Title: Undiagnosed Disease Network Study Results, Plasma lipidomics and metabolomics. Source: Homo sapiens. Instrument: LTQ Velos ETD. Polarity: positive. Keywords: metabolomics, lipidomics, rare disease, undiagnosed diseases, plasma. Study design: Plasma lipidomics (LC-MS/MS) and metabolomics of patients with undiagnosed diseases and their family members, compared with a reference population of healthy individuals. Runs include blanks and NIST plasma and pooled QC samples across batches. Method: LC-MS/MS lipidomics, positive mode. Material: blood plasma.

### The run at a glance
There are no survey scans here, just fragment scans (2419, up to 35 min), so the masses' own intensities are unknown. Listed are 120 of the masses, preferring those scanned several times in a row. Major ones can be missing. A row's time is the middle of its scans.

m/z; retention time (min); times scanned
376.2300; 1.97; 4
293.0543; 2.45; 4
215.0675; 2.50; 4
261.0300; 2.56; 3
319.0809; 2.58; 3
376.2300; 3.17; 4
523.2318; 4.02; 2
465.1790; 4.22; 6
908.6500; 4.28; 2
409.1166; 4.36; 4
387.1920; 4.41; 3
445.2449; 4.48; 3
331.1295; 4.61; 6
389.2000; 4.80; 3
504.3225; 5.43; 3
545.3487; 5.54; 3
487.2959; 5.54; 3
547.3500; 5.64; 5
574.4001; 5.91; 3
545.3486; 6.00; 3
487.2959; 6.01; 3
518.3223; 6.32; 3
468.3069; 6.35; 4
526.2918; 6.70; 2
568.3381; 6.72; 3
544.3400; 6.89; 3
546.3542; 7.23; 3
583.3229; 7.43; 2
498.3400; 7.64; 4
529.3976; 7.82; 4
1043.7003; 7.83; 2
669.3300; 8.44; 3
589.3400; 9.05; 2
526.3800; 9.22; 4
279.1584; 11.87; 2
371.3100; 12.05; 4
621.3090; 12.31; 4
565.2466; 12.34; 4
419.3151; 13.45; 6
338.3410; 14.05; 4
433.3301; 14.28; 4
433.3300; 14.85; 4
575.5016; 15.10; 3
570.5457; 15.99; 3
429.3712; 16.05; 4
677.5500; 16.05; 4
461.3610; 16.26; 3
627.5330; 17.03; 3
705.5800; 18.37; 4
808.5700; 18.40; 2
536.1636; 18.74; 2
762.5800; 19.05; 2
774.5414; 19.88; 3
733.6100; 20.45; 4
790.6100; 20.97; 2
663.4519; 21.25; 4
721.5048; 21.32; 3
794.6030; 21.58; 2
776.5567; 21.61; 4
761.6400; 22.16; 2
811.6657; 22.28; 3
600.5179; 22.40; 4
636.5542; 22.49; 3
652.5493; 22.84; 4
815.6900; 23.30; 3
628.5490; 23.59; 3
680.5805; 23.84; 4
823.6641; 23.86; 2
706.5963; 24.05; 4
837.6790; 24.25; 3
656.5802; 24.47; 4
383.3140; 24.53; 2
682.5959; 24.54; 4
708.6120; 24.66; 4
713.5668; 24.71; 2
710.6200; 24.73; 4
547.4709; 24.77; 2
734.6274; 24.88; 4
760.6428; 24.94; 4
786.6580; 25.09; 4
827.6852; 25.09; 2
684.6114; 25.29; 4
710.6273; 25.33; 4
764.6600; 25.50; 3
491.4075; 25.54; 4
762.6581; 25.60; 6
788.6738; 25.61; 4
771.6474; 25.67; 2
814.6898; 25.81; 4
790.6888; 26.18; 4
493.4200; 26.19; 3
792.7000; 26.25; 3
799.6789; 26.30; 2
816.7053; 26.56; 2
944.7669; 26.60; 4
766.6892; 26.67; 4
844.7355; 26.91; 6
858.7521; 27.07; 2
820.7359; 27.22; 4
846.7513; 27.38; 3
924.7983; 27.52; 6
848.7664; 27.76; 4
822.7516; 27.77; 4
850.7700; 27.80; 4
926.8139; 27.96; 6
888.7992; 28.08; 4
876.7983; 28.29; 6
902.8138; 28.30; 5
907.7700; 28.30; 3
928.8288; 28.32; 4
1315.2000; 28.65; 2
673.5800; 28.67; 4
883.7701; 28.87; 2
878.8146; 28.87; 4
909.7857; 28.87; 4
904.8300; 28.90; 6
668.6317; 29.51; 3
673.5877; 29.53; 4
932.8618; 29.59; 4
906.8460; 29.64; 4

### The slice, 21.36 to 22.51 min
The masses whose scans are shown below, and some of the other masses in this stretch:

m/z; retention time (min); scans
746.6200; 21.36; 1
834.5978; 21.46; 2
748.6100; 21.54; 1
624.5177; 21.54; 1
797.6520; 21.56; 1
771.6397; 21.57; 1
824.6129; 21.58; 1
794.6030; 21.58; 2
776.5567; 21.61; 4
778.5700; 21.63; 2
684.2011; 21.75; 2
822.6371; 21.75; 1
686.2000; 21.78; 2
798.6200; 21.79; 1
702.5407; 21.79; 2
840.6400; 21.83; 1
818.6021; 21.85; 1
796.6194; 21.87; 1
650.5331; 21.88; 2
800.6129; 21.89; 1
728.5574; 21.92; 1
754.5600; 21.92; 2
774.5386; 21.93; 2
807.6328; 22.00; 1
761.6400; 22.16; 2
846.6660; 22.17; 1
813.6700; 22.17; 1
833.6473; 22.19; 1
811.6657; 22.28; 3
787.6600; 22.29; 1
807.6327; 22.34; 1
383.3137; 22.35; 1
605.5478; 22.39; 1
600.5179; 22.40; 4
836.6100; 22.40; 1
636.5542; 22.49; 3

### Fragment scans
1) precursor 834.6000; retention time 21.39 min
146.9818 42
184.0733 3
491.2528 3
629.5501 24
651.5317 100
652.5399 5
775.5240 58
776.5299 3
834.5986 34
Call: Tentative composition C46H86NNaO8P+.
Peak formulas, by exact mass:
146.9818 = C2H5NaO4P+
629.5501 = C41H73O4+
775.5240 = C43H77NaO8P+ loss of C3H9N
834.5986 = C46H86NNaO8P+ precursor

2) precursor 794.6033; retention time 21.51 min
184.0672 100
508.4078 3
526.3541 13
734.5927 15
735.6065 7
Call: Composition C46H85NO7P+; not identified further. Some main peaks are unassigned, so the spectrum may be mixed.

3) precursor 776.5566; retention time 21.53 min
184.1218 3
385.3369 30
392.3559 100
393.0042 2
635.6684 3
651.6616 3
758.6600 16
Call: A weak lead: PE 40:5, C45H80NO8P, [M+H-H2O]+. A better scan would help confirm this.

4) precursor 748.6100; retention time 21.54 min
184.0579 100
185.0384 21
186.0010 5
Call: Tentative composition C42H85NO7P+. The selected precursor is its M+2 isotope peak.

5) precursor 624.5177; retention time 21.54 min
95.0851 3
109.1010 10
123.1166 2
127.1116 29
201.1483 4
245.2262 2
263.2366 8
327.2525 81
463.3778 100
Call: Lipid: TG 34:2 (C37H66O6, [M+NH4]+).
Peak formulas, by exact mass:
109.1010 = C8H13+
127.1116 = C8H15O+
263.2366 = C18H31O+
327.2525 = C19H35O4+
463.3778 = C29H51O4+

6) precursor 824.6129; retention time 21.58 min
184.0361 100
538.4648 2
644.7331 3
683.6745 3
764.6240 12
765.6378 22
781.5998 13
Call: Tentative composition C47H87NO8P+.
Peak formulas, by exact mass:
184.0361 = C4H11NO5P+

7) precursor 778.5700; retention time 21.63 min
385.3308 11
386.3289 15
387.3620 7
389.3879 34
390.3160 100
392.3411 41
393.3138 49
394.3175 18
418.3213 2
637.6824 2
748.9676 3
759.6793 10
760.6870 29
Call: Composition C45H81NO7P+; not identified further. A better scan would help confirm this.
Peak formulas, by exact mass:
385.3308 = C23H45O4+
387.3620 = C27H47O+
390.3160 = C28H40N+
393.3138 = C28H41O+

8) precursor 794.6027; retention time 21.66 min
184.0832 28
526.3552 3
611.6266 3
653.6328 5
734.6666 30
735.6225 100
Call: Tentative composition C46H85NO7P+. A better scan would help confirm this. Some main peaks are unassigned, so the spectrum may be mixed.

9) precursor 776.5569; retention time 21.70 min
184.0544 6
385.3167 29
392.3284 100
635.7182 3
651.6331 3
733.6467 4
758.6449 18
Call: Composition C45H79NO7P+; not identified further. A better scan would help confirm this.
Peak formulas, by exact mass:
392.3284 = C21H47NO3P+

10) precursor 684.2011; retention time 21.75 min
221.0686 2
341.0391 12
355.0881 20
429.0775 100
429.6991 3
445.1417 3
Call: Likely siloxane background ion. A better scan would help confirm this.

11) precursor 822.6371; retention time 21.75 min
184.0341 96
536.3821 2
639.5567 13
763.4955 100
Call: Tentative composition C48H89NO7P+. A better scan would help confirm this. Some main peaks are unassigned, so the spectrum may be mixed.

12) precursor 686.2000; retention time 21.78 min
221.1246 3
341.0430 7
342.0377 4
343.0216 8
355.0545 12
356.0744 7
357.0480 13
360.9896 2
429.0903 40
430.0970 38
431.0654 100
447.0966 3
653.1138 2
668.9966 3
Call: Likely siloxane background ion. A better scan would help confirm this.

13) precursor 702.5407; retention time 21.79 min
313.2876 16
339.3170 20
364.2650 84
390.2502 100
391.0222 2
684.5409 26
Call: Tentative composition C39H77NO7P+. A better scan would help confirm this.

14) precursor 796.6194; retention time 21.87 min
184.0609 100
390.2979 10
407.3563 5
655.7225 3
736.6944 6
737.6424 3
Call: Likely the lipid PC 38:2 (C46H88NO8P, [M+H-H2O]+).
Peak formulas, by exact mass:
184.0609 = C8H10NO4+

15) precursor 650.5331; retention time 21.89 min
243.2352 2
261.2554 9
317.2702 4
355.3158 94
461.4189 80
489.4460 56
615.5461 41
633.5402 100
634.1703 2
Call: Tentative composition C39H72NO6+. Some main peaks are unassigned, so the spectrum may be mixed.

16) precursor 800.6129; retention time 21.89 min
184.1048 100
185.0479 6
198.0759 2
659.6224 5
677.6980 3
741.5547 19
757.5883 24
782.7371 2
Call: Tentative composition C45H87NO8P+. A better scan would help confirm this. Some main peaks are unassigned, so the spectrum may be mixed.

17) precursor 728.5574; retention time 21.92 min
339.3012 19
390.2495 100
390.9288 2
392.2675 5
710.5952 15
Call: Tentative composition C41H79NO7P+. A better scan would help confirm this.

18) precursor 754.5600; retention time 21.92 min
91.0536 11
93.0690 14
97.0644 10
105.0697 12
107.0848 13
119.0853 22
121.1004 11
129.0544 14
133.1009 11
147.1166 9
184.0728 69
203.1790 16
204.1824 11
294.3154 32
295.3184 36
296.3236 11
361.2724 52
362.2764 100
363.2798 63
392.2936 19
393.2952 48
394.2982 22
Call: Low-mass fragments fit 147.1166 C11H15+, 133.1009 C10H13+, 129.0544 C6H9O3+, 121.1004 C9H13+, 119.0853 C9H11+, 107.0848 C8H11+, 105.0697 C8H9+, 97.0644 C6H9O+, 91.0536 C7H7+.

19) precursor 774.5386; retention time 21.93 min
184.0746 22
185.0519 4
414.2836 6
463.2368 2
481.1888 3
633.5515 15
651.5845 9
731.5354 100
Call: Tentative composition C45H77NO7P+.
Peak formulas, by exact mass:
731.5354 = C44H76O6P+ loss of HNCO

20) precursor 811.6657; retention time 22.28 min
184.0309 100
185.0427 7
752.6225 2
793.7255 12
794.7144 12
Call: A weak lead: SM 42:3;O2, C47H91N2O6P, [M+H]+.

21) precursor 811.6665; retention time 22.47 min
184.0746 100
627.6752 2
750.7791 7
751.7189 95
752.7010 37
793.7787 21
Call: Likely the lipid SM 42:3;O2 (C47H91N2O6P, [M+H]+).

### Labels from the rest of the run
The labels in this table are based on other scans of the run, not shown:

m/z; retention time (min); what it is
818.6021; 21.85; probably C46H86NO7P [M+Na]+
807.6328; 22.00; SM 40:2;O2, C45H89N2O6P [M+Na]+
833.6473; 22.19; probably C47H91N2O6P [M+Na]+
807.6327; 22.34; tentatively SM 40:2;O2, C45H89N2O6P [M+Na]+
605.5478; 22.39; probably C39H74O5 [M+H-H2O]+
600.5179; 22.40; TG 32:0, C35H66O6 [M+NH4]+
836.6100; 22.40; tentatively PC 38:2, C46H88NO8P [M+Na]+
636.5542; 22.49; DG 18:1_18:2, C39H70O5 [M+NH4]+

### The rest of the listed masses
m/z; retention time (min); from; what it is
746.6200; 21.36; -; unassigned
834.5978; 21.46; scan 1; tentatively C46H86NNaO8P+
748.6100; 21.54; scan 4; perhaps an isotope peak of C42H85NO7P+
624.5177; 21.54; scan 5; TG 34:2, C37H66O6 [M+NH4]+
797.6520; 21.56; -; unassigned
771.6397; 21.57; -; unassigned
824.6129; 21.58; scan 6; tentatively C47H87NO8P+
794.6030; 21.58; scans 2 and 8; probably C46H85NO7P+ (the spectrum may be mixed)
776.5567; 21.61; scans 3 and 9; tentatively PE 40:5, C45H80NO8P [M+H-H2O]+
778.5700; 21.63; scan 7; probably C45H81NO7P+
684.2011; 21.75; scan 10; probably a siloxane background ion
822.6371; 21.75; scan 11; tentatively C48H89NO7P+ (the spectrum may be mixed)
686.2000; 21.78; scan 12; probably a siloxane background ion
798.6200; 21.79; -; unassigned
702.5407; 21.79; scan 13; tentatively C39H77NO7P+
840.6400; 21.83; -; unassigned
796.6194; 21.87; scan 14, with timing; likely PC 38:2, C46H88NO8P [M+H-H2O]+, though it may just be [M+H]+ of the molecule that gives 818.6021 (C46H86NO7P)
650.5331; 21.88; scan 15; tentatively C39H72NO6+ (the spectrum may be mixed)
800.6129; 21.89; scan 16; tentatively C45H87NO8P+ (the spectrum may be mixed)
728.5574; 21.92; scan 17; tentatively C41H79NO7P+
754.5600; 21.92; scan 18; unassigned
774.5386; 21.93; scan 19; tentatively C45H77NO7P+
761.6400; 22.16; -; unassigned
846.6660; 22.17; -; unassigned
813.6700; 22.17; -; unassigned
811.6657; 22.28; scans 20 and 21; likely SM 42:3;O2, C47H91N2O6P [M+H]+
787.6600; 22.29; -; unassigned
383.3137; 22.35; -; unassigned